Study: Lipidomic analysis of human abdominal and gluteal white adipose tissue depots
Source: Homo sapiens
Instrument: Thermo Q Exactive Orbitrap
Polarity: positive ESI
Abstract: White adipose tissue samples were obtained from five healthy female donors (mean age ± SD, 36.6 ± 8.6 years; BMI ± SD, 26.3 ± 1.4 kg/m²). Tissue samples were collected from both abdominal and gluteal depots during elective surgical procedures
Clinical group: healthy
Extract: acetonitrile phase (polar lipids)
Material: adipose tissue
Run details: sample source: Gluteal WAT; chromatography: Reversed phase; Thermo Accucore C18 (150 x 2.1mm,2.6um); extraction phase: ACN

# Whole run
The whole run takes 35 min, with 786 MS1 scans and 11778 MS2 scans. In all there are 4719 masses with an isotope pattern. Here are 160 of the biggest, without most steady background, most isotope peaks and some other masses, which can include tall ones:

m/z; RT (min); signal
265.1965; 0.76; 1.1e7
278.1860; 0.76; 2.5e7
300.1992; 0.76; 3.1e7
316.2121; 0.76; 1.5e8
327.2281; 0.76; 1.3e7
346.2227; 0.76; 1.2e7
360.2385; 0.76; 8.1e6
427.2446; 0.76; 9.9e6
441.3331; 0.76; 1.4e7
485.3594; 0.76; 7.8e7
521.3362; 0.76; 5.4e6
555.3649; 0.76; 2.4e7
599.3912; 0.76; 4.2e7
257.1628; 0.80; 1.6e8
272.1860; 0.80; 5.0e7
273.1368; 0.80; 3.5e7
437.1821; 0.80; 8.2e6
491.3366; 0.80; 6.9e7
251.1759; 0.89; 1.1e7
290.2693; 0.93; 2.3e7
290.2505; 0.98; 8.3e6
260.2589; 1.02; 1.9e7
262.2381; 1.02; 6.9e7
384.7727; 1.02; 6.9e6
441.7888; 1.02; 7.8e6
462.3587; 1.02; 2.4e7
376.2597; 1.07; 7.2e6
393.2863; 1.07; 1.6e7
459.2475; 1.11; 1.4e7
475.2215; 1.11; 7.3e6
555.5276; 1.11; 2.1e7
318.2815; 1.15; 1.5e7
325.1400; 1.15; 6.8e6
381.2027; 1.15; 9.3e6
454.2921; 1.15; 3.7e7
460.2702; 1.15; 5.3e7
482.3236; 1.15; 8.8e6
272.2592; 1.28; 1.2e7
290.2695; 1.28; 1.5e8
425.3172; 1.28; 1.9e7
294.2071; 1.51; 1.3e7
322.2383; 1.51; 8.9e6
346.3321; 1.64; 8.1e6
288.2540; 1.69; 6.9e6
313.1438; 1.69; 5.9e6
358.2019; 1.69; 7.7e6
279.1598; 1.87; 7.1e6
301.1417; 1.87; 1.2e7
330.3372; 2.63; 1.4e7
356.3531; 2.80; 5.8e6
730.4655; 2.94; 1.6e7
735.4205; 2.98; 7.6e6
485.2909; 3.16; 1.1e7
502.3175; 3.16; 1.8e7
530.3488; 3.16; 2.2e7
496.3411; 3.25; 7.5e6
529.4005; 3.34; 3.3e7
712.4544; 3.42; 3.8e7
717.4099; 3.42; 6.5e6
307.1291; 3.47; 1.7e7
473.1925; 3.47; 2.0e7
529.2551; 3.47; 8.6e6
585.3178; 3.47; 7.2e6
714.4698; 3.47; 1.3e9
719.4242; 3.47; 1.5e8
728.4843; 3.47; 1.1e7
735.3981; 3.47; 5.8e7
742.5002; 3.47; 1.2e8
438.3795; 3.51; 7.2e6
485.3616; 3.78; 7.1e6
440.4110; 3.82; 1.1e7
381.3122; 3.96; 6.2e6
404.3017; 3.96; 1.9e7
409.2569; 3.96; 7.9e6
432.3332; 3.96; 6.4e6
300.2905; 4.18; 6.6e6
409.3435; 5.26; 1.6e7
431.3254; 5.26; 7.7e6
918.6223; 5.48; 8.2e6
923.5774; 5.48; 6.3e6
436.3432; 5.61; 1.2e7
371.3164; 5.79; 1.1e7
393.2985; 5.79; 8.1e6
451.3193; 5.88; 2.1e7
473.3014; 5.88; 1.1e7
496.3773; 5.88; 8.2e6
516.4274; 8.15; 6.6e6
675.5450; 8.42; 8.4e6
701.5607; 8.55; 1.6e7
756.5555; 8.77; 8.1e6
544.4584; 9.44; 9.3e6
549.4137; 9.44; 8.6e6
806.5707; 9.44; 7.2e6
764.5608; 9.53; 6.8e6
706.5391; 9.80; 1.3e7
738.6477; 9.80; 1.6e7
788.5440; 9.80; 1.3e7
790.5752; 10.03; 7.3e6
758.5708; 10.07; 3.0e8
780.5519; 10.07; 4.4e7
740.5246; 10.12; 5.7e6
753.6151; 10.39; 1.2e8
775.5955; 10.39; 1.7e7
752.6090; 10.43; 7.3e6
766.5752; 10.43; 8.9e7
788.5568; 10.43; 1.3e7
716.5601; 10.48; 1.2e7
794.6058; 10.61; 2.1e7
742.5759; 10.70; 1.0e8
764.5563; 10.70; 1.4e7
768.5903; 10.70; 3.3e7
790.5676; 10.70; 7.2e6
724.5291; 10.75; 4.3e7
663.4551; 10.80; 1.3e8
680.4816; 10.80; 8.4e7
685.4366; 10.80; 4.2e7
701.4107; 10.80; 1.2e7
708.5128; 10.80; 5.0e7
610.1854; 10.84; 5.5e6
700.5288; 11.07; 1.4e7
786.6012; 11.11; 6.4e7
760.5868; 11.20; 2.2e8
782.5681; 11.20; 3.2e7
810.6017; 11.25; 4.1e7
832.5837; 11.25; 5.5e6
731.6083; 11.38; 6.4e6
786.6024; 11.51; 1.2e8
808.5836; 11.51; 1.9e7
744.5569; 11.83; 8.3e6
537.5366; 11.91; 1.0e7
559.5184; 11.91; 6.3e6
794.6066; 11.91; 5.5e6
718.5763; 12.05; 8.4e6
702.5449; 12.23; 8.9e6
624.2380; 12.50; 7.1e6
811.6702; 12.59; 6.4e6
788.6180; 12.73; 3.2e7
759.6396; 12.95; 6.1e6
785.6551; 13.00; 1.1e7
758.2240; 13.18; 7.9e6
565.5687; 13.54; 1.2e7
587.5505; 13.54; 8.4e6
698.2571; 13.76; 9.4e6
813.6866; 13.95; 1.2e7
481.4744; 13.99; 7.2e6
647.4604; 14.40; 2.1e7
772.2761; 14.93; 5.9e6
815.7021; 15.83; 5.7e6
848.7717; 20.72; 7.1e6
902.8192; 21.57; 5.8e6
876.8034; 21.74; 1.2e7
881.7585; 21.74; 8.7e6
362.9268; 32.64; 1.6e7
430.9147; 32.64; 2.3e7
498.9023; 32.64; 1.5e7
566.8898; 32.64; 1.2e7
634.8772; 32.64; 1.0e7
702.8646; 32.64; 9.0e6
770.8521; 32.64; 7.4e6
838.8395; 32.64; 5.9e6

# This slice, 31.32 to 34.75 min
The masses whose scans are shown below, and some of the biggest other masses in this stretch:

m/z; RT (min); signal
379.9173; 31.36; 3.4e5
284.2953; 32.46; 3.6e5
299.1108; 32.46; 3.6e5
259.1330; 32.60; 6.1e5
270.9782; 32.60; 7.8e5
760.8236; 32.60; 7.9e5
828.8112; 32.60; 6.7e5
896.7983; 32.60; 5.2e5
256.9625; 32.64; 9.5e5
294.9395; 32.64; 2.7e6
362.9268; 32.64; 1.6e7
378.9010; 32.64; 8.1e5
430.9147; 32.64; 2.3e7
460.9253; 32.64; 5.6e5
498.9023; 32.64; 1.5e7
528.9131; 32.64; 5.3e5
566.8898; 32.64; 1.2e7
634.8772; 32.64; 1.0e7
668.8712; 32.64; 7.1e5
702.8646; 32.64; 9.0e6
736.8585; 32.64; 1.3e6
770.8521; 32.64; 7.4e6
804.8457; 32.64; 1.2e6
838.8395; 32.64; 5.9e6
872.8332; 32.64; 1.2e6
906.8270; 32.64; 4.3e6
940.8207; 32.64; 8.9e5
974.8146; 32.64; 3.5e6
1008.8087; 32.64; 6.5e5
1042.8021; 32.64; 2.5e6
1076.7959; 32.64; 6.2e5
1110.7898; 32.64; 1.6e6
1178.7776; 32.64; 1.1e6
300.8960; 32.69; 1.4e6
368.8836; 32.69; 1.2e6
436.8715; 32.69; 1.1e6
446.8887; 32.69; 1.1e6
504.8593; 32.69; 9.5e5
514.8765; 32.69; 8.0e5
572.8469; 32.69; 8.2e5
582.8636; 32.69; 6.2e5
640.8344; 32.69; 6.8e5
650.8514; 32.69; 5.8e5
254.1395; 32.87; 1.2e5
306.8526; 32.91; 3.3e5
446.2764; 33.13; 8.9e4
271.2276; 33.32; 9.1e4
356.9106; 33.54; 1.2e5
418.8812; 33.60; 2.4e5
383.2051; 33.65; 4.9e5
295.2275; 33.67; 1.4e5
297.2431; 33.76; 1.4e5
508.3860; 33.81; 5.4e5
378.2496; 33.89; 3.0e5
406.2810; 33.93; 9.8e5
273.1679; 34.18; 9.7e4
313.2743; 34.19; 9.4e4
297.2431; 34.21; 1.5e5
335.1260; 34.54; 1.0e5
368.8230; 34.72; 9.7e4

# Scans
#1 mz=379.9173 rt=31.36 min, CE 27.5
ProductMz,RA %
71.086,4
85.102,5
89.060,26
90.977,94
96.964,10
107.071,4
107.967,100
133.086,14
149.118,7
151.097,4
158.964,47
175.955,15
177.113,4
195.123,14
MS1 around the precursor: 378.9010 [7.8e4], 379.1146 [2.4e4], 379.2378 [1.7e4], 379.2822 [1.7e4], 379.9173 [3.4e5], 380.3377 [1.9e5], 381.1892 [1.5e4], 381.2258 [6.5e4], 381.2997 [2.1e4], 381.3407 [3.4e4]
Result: Likely salt cluster ion: C4H4NO11Na6+.

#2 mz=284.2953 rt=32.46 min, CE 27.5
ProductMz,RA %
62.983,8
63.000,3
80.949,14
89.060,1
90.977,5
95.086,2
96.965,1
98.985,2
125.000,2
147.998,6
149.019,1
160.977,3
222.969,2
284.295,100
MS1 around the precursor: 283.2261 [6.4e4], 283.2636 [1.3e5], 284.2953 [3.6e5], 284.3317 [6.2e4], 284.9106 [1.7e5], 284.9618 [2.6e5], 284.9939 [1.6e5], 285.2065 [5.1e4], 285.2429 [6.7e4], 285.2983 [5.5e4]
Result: Best ion formula, uncertain: C18H38NO+. This spectrum alone may not be enough to confirm it.

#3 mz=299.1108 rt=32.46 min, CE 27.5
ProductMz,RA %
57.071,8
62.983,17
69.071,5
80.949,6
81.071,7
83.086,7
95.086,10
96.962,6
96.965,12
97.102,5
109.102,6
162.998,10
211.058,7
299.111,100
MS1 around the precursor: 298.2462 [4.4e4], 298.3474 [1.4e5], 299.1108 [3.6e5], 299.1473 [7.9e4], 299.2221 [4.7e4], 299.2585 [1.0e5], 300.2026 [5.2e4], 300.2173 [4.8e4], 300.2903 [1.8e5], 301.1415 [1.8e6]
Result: Ion formula C12H20NaO7+; adduct and structure open.
Fragment ions:
  57.071 C4H9+
  69.071 C5H9+
  81.071 C6H9+
  83.086 C6H11+
  95.086 C7H11+
  97.102 C7H13+
  109.102 C8H13+ loss of C4H7NaO7
  211.058 C8H12NaO5+ loss of C4H8O2
  299.111 C12H20NaO7+ (precursor)

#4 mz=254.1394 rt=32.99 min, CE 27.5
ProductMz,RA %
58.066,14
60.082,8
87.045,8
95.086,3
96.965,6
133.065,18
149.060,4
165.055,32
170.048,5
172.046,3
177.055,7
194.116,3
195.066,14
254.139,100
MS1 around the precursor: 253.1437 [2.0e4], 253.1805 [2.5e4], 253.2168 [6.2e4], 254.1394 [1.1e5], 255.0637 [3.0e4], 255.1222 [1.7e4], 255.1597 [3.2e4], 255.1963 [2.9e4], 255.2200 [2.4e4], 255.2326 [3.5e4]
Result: Losses from the precursor: C3H9N to 195.066. Small ions: 95.086 C7H11+, 87.045 C4H7O2+.

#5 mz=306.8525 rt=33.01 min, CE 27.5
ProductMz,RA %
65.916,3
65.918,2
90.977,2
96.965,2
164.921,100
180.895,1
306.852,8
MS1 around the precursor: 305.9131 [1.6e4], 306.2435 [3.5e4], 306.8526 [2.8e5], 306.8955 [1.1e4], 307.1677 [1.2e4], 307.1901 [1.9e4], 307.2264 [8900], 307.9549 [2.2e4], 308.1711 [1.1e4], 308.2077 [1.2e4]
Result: Reads as inorganic or metal-containing ion.

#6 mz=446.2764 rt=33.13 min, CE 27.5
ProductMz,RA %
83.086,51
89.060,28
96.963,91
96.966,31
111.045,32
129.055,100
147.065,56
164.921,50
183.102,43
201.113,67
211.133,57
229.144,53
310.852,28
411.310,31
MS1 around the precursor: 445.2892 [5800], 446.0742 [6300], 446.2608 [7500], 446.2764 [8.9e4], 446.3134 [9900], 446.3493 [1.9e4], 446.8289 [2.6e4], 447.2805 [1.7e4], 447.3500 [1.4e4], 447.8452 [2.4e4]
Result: Ion C22H40NO8+, likely [M+NH4]+ of C22H36O8; structure open.
Possible structures for C22H36O8 [M+NH4]+ (probability):
  O=C1CCCCC(=O)OCCCCOC(=O)CCCCC(=O)OCCCCCCO1 (in silico) 10%
  CC1(C)COC(=O)CCCCC(=O)OCC(C)(C)COC(=O)CCCCC(=O)OC1 6%
  something else 84%
Fragment ions:
  83.086 C6H11+
  89.060 C4H9O2+
  111.045 C6H7O2+
  129.055 C6H9O3+
  147.065 C6H11O4+
  183.102 C10H15O3+
  201.113 C10H17O4+
  211.133 C12H19O3+
  229.144 C12H21O4+

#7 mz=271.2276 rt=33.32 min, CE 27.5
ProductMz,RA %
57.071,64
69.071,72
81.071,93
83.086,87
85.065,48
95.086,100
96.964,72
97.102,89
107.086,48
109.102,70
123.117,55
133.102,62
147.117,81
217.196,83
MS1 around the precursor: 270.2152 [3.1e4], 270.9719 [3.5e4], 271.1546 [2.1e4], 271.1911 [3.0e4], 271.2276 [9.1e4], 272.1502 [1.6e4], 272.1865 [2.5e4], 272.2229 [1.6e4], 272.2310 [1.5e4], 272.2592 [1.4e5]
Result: Ion C16H31O3+, likely [M+H]+ of C16H30O3; structure open. The spectrum may be mixed.
Fragment ions:
  57.071 C4H9+
  69.071 C5H9+
  81.071 C6H9+ loss of C10H22O3
  83.086 C6H11+ loss of C10H20O3
  85.065 C5H9O+ loss of C11H22O2
  95.086 C7H11+ loss of C9H20O3
  97.102 C7H13+ loss of C9H18O3
  107.086 C8H11+
  109.102 C8H13+ loss of C8H18O3
  123.117 C9H15+ loss of C7H16O3
  133.102 C10H13+
  147.117 C11H15+
  217.196 C16H25+ loss of 3 H2O

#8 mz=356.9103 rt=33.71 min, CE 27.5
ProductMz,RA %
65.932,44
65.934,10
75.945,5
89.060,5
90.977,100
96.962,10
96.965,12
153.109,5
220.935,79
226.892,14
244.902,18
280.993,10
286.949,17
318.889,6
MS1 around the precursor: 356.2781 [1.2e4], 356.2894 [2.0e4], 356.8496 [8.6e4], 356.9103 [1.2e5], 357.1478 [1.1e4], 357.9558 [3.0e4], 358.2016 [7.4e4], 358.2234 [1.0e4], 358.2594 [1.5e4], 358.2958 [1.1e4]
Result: Reads as inorganic or metal-containing ion. The spectrum may be mixed.

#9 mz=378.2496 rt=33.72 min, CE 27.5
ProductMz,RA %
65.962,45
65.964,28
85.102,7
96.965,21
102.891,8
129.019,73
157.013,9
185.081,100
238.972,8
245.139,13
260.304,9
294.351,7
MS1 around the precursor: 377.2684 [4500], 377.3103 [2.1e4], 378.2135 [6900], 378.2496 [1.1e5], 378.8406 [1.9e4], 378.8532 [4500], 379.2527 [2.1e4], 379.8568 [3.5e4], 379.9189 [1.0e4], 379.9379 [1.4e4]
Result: Tentatively Tributyl citrate, CCCCOC(=O)CC(O)(CC(=O)OCCCC)C(=O)OCCCC (C18H32O7, [M+NH4]+). Class: Carboxylic acids and derivatives.
Possible structures for C18H32O7 [M+NH4]+ (probability):
  Tributyl citrate, CCCCOC(=O)CC(O)(CC(=O)OCCCC)C(=O)OCCCC 69%
  tris(2-methylpropyl) 2-hydroxypropane-1,2,3-tricarboxylate, CC(C)COC(=O)CC(O)(CC(=O)OCC(C)C)C(=O)OCC(C)C 5%
  dibutyl 2-(1-butylperoxyethenyl)-2-hydroxybutanedioate, C=C(OOCCCC)C(O)(CC(=O)OCCCC)C(=O)OCCCC 3%
  something else 23%
Fragment ions:
  85.102 C6H13+
  129.019 C5H5O4+
  157.013 C6H5O5+
  185.081 C9H13O4+
  245.139 C12H21O5+ loss of C6H15NO2

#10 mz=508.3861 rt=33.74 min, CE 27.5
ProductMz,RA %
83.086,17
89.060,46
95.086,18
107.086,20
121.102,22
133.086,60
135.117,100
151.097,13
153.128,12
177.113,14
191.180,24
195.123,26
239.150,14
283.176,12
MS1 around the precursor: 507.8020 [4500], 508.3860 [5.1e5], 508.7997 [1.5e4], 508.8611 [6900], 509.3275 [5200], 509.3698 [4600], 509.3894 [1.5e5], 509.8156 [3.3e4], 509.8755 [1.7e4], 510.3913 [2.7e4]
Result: Ion C26H54NO8+, likely [M+NH4]+ of C26H50O8; structure open.
Fragment ions:
  83.086 C6H11+
  89.060 C4H9O2+
  95.086 C7H11+
  107.086 C8H11+
  121.102 C9H13+
  133.086 C6H13O3+
  135.117 C10H15+
  151.097 C6H15O4+
  153.128 C10H17O+
  177.113 C8H17O4+
  191.180 C14H23+
  195.123 C8H19O5+
  239.150 C10H23O6+
  283.176 C12H27O7+

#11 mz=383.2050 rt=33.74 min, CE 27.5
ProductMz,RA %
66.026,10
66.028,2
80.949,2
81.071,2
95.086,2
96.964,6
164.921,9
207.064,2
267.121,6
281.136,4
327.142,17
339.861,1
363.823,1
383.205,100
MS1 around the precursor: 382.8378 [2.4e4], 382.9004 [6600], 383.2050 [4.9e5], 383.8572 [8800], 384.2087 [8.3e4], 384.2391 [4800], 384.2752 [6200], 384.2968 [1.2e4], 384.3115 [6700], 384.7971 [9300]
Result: Tentatively Tributyl citrate, CCCCOC(=O)CC(O)(CC(=O)OCCCC)C(=O)OCCCC (C18H32O7, [M+Na]+).
Possible structures for C18H32O7 [M+Na]+ (probability):
  Tributyl citrate, CCCCOC(=O)CC(O)(CC(=O)OCCCC)C(=O)OCCCC 67%
  something else 33%
Fragment ions:
  81.071 C6H9+
  95.086 C7H11+
  207.064 C9H12NaO4+ loss of C9H20O3
  267.121 C12H20NaO5+ loss of C6H12O2
  281.136 C13H22NaO5+ loss of C5H10O2
  327.142 C14H24NaO7+ loss of C4H8
  383.205 C18H32NaO7+ (precursor)

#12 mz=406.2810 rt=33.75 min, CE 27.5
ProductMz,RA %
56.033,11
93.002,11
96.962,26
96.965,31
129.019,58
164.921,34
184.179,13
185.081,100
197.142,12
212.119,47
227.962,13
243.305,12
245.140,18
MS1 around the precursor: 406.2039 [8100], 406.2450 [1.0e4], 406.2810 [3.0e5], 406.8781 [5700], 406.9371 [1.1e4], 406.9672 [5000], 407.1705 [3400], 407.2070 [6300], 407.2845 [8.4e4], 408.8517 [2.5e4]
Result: Ion C20H40NO7+, likely [M+NH4]+ of C20H36O7; structure open.

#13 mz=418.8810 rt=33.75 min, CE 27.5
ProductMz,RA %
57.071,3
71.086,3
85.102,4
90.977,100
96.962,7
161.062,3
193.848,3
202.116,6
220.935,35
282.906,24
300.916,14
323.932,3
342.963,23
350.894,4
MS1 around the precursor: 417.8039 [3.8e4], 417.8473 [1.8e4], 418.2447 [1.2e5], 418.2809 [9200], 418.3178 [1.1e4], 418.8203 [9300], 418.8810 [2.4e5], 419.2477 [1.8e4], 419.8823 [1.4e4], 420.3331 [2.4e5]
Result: Reads as inorganic or metal-containing ion.

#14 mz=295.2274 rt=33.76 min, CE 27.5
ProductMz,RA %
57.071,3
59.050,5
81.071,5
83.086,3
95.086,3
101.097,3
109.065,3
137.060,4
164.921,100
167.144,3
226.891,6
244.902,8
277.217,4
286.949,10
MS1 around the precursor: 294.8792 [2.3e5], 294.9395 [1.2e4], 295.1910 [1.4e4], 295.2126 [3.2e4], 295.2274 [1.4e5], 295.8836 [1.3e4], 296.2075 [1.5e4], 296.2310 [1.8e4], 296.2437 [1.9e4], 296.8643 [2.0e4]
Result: Best ion formula, uncertain: C18H31O3+. Some main peaks are unassigned, so the spectrum may be mixed. The spectrum may be mixed.

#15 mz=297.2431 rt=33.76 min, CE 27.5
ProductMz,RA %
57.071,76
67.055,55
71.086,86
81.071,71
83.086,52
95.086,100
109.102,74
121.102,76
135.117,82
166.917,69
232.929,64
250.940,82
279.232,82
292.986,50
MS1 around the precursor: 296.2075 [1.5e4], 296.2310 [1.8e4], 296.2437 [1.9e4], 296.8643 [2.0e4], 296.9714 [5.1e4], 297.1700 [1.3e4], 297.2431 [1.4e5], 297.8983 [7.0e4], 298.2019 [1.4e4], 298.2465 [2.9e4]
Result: Ion C18H33O3+, likely [M+H]+ of C18H32O3; structure open.
Fragment ions:
  57.071 C4H9+
  67.055 C5H7+
  71.086 C5H11+
  81.071 C6H9+
  83.086 C6H11+
  95.086 C7H11+
  109.102 C8H13+ loss of C10H20O3
  121.102 C9H13+ loss of C9H20O3
  135.117 C10H15+ loss of C8H18O3
  279.232 C18H31O2+ loss of H2O

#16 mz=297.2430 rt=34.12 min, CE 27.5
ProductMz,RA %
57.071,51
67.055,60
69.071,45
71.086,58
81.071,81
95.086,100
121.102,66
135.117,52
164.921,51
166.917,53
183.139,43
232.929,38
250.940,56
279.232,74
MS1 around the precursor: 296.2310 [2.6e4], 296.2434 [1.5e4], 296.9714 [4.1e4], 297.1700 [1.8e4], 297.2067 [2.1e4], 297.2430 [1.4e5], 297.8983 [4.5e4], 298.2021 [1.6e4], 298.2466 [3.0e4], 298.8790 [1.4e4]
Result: Likely the lipid FA 18:2;O (C18H32O3, [M+H]+). The spectrum may be mixed.
Fragment ions:
  57.071 C4H9+
  67.055 C5H7+
  69.071 C5H9+
  71.086 C5H11+
  81.071 C6H9+
  95.086 C7H11+
  121.102 C9H13+ loss of C9H20O3
  135.117 C10H15+ loss of C8H18O3
  183.139 C11H19O2+ loss of C7H14O
  279.232 C18H31O2+ loss of H2O

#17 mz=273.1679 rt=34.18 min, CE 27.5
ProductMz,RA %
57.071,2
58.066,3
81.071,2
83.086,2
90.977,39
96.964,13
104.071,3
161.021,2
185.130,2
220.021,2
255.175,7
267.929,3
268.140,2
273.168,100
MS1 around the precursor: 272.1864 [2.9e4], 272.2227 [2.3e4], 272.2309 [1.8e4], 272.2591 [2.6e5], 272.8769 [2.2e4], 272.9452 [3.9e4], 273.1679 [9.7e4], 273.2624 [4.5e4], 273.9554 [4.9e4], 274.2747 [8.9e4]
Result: Reads as inorganic or metal-containing ion. This scan alone may not settle the call. The spectrum may be mixed.

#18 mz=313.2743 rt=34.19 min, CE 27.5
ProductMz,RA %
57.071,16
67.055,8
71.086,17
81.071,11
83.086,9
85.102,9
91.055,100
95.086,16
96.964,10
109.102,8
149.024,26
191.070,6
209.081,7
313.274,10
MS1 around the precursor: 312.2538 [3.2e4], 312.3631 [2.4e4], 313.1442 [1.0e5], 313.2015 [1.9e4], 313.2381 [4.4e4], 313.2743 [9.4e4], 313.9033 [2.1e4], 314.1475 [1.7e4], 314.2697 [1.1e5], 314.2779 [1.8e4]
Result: A weak lead: MG 16:0, C19H38O4, [M+H-H2O]+. The spectrum may be mixed.
Fragment ions:
  57.071 C4H9+
  67.055 C5H7+
  71.086 C5H11+
  81.071 C6H9+
  83.086 C6H11+
  85.102 C6H13+
  91.055 C7H7+
  95.086 C7H11+
  109.102 C8H13+
  313.274 C19H37O3+ (precursor)

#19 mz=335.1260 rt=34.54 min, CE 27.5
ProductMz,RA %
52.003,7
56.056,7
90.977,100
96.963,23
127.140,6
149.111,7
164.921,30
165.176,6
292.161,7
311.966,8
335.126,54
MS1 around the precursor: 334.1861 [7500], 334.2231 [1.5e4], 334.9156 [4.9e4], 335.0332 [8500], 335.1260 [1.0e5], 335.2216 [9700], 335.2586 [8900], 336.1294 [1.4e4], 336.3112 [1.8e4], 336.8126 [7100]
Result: Ion formula C19H20NaO4+; adduct and structure open. Another ion of the same compound would help confirm this. Some main peaks are unassigned, so the spectrum may be mixed.

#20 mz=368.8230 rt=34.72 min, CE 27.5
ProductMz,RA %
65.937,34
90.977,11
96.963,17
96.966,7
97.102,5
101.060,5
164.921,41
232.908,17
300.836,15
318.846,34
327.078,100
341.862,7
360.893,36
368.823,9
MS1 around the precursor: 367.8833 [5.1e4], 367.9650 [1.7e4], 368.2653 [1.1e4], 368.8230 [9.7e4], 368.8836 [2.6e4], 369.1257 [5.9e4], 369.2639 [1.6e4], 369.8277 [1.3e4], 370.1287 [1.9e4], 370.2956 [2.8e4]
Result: Reads as inorganic or metal-containing ion. The spectrum may be mixed.

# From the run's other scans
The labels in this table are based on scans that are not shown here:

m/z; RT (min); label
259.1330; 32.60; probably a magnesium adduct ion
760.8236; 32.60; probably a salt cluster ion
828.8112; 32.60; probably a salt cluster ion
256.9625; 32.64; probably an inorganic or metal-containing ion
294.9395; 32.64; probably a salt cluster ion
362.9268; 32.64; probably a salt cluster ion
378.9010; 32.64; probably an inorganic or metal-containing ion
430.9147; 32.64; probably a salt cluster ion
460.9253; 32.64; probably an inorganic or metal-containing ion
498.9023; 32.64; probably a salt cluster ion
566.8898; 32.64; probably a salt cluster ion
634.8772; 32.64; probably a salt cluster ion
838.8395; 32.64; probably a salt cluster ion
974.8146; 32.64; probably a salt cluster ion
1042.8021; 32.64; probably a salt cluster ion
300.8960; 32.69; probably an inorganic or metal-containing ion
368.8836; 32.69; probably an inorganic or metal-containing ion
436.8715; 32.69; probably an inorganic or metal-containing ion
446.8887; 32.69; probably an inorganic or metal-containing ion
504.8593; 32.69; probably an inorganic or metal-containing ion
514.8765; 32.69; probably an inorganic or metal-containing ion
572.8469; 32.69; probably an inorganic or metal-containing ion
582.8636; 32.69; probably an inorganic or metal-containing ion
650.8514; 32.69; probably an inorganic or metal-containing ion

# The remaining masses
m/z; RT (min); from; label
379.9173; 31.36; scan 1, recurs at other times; probably a salt cluster ion (perhaps background, or a peak's tail)
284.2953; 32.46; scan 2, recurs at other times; tentatively C18H38NO+ (perhaps background, or a peak's tail)
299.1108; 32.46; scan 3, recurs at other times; C12H20NaO7+ (perhaps background, or a peak's tail)
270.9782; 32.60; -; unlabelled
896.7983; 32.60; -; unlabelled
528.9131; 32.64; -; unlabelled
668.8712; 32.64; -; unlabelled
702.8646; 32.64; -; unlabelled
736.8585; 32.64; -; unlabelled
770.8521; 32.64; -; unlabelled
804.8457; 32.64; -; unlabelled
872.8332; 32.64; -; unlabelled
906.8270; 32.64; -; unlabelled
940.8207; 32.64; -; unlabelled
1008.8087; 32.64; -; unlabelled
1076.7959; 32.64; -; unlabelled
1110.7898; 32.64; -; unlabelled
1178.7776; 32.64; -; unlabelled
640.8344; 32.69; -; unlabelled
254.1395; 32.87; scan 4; unlabelled
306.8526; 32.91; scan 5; probably an inorganic or metal-containing ion
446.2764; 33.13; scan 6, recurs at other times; probably C22H36O8 [M+NH4]+ (perhaps background, or a peak's tail)
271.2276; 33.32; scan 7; probably C16H30O3 [M+H]+ (the spectrum may be mixed)
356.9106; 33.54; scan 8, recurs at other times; probably an inorganic or metal-containing ion (perhaps background, or a peak's tail)
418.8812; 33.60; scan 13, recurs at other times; probably an inorganic or metal-containing ion (perhaps background, or a peak's tail)
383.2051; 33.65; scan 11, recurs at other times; tentatively Tributyl citrate, C18H32O7 [M+Na]+, usually a lab contaminant (perhaps background, or a peak's tail)
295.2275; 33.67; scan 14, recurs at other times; tentatively C18H31O3+ (the spectrum may be mixed) (perhaps background, or a peak's tail)
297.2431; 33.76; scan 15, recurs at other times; probably C18H32O3 [M+H]+ (perhaps background, or a peak's tail)
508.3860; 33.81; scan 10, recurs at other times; probably C26H50O8 [M+NH4]+ (perhaps background, or a peak's tail)
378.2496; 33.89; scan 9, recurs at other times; tentatively Tributyl citrate, C18H32O7 [M+NH4]+, usually a lab contaminant (perhaps background, or a peak's tail)
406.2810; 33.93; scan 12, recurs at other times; probably C20H36O7 [M+NH4]+ (perhaps background, or a peak's tail)
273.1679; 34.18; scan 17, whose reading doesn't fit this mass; unlabelled
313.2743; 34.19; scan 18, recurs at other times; tentatively MG 16:0, C19H38O4 [M+H-H2O]+ (the spectrum may be mixed) (perhaps background, or a peak's tail)
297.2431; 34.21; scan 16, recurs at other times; likely FA 18:2;O, C18H32O3 [M+H]+ (the spectrum may be mixed) (perhaps background, or a peak's tail)
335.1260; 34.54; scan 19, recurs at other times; probably C19H20NaO4+ (the spectrum may be mixed) (perhaps background, or a peak's tail)
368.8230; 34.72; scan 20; probably an inorganic or metal-containing ion